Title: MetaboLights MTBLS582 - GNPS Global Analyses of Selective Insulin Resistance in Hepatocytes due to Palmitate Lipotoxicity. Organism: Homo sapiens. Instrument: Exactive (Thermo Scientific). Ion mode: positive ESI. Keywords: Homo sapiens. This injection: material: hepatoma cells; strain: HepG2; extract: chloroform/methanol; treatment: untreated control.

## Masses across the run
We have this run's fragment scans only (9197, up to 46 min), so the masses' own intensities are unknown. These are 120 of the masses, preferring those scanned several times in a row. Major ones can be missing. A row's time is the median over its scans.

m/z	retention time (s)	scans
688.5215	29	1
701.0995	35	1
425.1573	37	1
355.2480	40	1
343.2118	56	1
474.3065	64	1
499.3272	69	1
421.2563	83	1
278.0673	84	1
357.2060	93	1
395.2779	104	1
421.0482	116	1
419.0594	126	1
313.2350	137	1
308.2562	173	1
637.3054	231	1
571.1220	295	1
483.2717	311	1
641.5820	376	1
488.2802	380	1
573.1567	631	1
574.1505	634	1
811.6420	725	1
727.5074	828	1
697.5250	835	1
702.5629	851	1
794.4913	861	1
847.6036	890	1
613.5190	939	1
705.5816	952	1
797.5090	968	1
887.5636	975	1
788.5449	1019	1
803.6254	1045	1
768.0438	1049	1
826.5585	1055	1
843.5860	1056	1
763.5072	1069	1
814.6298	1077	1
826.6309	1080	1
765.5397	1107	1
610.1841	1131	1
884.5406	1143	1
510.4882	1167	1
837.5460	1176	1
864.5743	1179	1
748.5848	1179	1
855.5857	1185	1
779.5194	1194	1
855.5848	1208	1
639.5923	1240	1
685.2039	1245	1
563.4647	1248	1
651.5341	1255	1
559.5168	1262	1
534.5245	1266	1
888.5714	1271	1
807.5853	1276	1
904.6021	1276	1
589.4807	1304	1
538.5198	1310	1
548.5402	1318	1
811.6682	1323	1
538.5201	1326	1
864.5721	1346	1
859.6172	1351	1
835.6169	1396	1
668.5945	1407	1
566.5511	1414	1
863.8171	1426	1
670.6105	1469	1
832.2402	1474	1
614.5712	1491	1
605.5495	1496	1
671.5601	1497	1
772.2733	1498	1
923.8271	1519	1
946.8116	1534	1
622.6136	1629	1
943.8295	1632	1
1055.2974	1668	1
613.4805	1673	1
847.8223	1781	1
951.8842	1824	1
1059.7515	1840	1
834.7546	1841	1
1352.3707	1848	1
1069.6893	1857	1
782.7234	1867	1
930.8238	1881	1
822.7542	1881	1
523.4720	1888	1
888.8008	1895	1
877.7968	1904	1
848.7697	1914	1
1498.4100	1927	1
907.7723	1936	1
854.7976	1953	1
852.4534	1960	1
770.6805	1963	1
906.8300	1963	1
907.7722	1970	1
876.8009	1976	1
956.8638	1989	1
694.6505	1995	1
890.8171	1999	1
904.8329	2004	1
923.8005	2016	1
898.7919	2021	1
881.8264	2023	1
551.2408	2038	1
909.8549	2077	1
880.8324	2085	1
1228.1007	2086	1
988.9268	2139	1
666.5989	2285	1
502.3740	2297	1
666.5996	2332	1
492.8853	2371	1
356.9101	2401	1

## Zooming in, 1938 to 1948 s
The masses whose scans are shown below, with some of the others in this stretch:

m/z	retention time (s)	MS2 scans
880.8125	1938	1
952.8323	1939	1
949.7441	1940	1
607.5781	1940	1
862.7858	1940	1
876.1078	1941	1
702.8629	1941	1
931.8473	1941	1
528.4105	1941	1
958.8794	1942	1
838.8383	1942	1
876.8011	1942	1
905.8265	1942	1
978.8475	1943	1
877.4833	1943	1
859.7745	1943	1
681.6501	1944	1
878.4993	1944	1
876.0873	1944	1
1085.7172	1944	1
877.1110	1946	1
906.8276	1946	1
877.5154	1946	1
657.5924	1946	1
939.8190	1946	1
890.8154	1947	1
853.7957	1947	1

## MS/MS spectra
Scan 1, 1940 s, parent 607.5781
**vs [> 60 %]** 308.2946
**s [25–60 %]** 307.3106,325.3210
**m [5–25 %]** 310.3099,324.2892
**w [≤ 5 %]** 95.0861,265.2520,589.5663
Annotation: Likely formula C38H74N2O3 ([M+H]+, ion C38H75N2O3+).

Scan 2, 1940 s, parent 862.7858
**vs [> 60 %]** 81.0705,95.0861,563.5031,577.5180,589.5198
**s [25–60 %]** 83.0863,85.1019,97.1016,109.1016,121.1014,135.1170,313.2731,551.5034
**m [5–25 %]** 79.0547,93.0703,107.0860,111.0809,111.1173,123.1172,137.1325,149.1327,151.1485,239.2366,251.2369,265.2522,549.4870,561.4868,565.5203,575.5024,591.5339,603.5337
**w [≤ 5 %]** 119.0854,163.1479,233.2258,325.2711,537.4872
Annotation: Lipid: TG 51:2 (C54H100O6, [M+NH4]+).
Peak assignments:
  79.0547 = C6H7+
  81.0705 = C6H9+
  83.0863 = C6H11+
  85.1019 = C6H13+
  93.0703 = C7H9+
  95.0861 = C7H11+
  97.1016 = C7H13+
  107.0860 = C8H11+
  109.1016 = C8H13+
  111.0809 = C7H11O+
  111.1173 = C8H15+
  119.0854 = C9H11+
  121.1014 = C9H13+
  123.1172 = C9H15+
  135.1170 = C10H15+
  137.1325 = C10H17+
  149.1327 = C11H17+
  151.1485 = C11H19+
  163.1479 = C12H19+
  251.2369 = C17H31O+
  565.5203 = C36H69O4+
  589.5198 = C38H69O4+

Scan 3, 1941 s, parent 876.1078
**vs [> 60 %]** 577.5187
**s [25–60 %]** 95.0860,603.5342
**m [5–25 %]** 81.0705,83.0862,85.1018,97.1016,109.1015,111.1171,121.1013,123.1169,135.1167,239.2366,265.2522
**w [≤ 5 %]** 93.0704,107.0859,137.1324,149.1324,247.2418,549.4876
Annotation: Fragments with one fitting formula: 123.1169 C9H15+, 121.1013 C9H13+, 111.1171 C8H15+, 109.1015 C8H13+, 97.1016 C7H13+, 95.0860 C7H11+, 85.1018 C6H13+, 83.0862 C6H11+, 81.0705 C6H9+.

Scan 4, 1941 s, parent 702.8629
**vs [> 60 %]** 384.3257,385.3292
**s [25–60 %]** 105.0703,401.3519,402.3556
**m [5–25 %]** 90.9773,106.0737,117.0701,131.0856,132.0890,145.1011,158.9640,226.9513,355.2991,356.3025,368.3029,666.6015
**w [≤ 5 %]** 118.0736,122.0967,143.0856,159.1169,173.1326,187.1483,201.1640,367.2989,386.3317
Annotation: Fragments with one fitting formula: 131.0856 C10H11+, 117.0701 C9H9+, 105.0703 C8H9+.

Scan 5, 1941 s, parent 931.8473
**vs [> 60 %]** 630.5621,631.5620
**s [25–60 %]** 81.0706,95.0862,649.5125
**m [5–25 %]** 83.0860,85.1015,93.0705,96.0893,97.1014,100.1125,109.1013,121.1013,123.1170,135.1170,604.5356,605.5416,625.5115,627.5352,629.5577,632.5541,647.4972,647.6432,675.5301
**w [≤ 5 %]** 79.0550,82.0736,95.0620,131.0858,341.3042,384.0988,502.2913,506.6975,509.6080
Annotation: Ion formula probably C58H111N2O6+. This ion alone may not settle the call.
Peak assignments:
  79.0550 = C6H7+
  81.0706 = C6H9+
  83.0860 = C6H11+
  85.1015 = C6H13+
  93.0705 = C7H9+
  95.0862 = C7H11+
  97.1014 = C7H13+
  100.1125 = C6H14N+
  109.1013 = C8H13+
  121.1013 = C9H13+
  123.1170 = C9H15+
  135.1170 = C10H15+
  605.5416 = C38H71NO4+•
  627.5352 = C36H71N2O6+
  630.5621 = C41H74O4+•

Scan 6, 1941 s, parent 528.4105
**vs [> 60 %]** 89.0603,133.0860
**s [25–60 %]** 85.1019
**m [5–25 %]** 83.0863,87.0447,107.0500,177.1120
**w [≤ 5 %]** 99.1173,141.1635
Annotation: Tentatively CCCCCCCCCCOCCOCCOCCOCCOCCOCCOCCOCCO or a related isomer (C26H54O9, [M+NH4]+). Class: Organooxygen compounds.
Possible structures for C26H54O9 [M+NH4]+ (probability):
  CCCCCCCCCCOCCOCCOCCOCCOCCOCCOCCOCCO, p=0.47
  CC(C)CCCCCCCOCCOCCOCCOCCOCCOCCOCCOCCO, p=0.08
  CCCCCC(CCC)COCCOCCOCCOCCOCCOCCOCCOCCO, p=0.04
  not listed, p=0.41
Peak assignments:
  83.0863 = C6H11+
  85.1019 = C6H13+
  87.0447 = C4H7O2+
  89.0603 = C4H9O2+
  107.0500 = C7H7O+
  133.0860 = C6H13O3+
  177.1120 = C8H17O4+

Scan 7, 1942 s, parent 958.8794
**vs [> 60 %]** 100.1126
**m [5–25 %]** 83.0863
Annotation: Composition C61H116NO6+; not identified further. Class: Glycerolipids.
Peak assignments:
  83.0863 = C6H11+

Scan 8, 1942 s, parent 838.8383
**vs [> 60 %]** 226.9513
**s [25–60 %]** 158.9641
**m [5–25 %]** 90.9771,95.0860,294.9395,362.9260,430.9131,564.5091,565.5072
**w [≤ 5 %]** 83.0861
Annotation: Likely salt cluster ion. This scan alone may not settle the call.

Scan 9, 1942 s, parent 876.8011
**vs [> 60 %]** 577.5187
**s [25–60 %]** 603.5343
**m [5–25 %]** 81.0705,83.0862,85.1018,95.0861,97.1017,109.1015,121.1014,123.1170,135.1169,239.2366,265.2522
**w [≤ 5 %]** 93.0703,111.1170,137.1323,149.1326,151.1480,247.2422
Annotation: Level 3: TG 52:2 | C55H102O6 | [M+NH4]+.
Peak assignments:
  81.0705 = C6H9+
  83.0862 = C6H11+
  85.1018 = C6H13+
  95.0861 = C7H11+
  97.1017 = C7H13+
  109.1015 = C8H13+
  111.1170 = C8H15+
  121.1014 = C9H13+
  123.1170 = C9H15+
  135.1169 = C10H15+

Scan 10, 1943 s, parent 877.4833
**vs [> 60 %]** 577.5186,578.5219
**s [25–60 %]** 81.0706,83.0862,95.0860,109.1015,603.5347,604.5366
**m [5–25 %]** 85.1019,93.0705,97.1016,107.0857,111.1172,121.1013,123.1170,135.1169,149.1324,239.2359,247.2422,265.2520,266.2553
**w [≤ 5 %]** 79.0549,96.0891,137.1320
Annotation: Fragments with one fitting formula: 135.1169 C10H15+, 123.1170 C9H15+, 121.1013 C9H13+, 111.1172 C8H15+, 109.1015 C8H13+, 107.0857 C8H11+, 97.1016 C7H13+, 95.0860 C7H11+, 93.0705 C7H9+, 85.1019 C6H13+, 83.0862 C6H11+, 81.0706 C6H9+.

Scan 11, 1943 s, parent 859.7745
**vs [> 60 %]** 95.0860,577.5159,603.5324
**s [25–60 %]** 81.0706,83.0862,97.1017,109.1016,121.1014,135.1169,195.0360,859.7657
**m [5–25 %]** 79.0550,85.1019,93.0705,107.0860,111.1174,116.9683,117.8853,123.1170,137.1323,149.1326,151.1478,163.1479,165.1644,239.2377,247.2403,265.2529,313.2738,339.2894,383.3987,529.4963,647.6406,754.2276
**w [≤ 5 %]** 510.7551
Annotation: Comes out with scan 9, and together they fit one molecule, C55H102O6, as [M+NH4]+ there and [M+H]+ here. That would make the ion C55H103O6+.
Peak assignments:
  79.0550 = C6H7+
  81.0706 = C6H9+
  83.0862 = C6H11+
  85.1019 = C6H13+
  93.0705 = C7H9+
  95.0860 = C7H11+
  97.1017 = C7H13+
  107.0860 = C8H11+
  109.1016 = C8H13+
  111.1174 = C8H15+
  121.1014 = C9H13+
  123.1170 = C9H15+
  135.1169 = C10H15+
  137.1323 = C10H17+
  149.1326 = C11H17+
  151.1478 = C11H19+
  163.1479 = C12H19+
  165.1644 = C12H21+
  239.2377 = C16H31O+
  265.2529 = C18H33O+
  313.2738 = C19H37O3+

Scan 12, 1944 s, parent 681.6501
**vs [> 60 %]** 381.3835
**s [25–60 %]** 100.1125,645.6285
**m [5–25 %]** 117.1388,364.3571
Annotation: Composition C42H85N2O4+; not identified further.

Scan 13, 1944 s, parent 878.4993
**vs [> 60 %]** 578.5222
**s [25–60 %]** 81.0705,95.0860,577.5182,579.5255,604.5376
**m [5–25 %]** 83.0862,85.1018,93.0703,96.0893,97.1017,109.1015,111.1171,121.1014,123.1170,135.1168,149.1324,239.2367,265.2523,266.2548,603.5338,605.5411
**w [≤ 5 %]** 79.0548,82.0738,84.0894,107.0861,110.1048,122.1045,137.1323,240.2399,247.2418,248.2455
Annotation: Fragments with one fitting formula: 135.1168 C10H15+, 123.1170 C9H15+, 121.1014 C9H13+, 111.1171 C8H15+, 109.1015 C8H13+, 97.1017 C7H13+, 95.0860 C7H11+, 93.0703 C7H9+, 85.1018 C6H13+, 83.0862 C6H11+, 81.0705 C6H9+.

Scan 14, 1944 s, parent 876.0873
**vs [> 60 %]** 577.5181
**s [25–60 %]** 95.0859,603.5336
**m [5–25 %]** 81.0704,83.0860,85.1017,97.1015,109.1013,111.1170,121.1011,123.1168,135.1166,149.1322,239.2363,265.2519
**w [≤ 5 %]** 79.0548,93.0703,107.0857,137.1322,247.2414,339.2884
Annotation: Fragments with one fitting formula: 123.1168 C9H15+, 121.1011 C9H13+, 111.1170 C8H15+, 109.1013 C8H13+, 97.1015 C7H13+, 95.0859 C7H11+, 85.1017 C6H13+, 83.0860 C6H11+, 81.0704 C6H9+.

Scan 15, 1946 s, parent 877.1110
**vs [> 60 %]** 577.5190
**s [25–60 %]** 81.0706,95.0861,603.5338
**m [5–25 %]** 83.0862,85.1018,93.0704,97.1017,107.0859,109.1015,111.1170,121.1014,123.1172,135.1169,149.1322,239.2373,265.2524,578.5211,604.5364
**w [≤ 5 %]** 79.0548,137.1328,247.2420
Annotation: Fragments with one fitting formula: 135.1169 C10H15+, 123.1172 C9H15+, 121.1014 C9H13+, 111.1170 C8H15+, 109.1015 C8H13+, 107.0859 C8H11+, 97.1017 C7H13+, 95.0861 C7H11+, 93.0704 C7H9+, 85.1018 C6H13+, 83.0862 C6H11+, 81.0706 C6H9+.

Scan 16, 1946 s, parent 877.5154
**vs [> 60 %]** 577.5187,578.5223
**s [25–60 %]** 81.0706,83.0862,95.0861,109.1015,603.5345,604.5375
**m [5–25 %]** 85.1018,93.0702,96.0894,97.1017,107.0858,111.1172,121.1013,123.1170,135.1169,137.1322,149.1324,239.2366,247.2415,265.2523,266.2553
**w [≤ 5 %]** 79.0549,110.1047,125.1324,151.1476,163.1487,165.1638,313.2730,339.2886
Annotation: Fragments with one fitting formula: 135.1169 C10H15+, 123.1170 C9H15+, 121.1013 C9H13+, 111.1172 C8H15+, 109.1015 C8H13+, 107.0858 C8H11+, 97.1017 C7H13+, 95.0861 C7H11+, 93.0702 C7H9+, 85.1018 C6H13+, 83.0862 C6H11+, 81.0706 C6H9+.

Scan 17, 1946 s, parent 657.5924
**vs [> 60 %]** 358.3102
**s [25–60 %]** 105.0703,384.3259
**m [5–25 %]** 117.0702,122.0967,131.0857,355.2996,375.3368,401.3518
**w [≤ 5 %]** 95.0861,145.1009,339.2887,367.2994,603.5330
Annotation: Ion formula probably C42H77N2O3+.

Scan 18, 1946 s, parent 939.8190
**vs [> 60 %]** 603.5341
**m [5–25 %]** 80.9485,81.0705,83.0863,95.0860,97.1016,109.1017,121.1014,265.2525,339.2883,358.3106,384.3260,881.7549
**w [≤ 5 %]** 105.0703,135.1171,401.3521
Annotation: Fragments with one fitting formula: 121.1014 C9H13+, 109.1017 C8H13+, 97.1016 C7H13+, 95.0860 C7H11+, 83.0863 C6H11+, 81.0705 C6H9+.

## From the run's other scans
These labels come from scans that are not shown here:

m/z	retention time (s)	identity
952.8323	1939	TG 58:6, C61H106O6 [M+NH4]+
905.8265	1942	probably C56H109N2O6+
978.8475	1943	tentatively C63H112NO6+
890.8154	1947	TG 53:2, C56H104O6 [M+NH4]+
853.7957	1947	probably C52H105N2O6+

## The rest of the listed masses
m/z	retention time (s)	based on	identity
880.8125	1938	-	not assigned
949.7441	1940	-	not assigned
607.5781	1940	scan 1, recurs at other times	probably C38H74N2O3 [M+H]+ (perhaps background, or a peak's tail)
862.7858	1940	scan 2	TG 51:2, C54H100O6 [M+NH4]+
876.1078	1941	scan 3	not assigned
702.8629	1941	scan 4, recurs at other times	not assigned (perhaps background, or a peak's tail)
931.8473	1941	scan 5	tentatively C58H111N2O6+
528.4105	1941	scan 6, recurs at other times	tentatively CCCCCCCCCCOCCOCCOCCOCCOCCOCCOCCOCCO or an isomer, C26H54O9 [M+NH4]+, usually a lab contaminant (perhaps background, or a peak's tail)
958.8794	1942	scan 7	C61H116NO6+
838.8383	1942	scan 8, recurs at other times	probably a salt cluster ion (perhaps background, or a peak's tail)
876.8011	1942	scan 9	TG 52:2, C55H102O6 [M+NH4]+
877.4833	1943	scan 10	not assigned
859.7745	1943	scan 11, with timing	probably [M+H]+ of the molecule that gives 876.8011 (TG 52:2)
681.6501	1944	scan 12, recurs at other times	probably C42H85N2O4+ (perhaps background, or a peak's tail)
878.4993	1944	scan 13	not assigned
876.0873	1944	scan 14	not assigned
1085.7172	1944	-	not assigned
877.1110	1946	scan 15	not assigned
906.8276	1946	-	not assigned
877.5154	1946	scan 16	not assigned
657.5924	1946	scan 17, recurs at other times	tentatively C42H77N2O3+ (perhaps background, or a peak's tail)
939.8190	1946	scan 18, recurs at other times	not assigned (perhaps background, or a peak's tail)

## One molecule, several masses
- At 1942 s, 2 masses probably come from one molecule, TG 52:2 (C55H102O6): 876.8011 [M+NH4]+ and 859.7745 [M+H]+.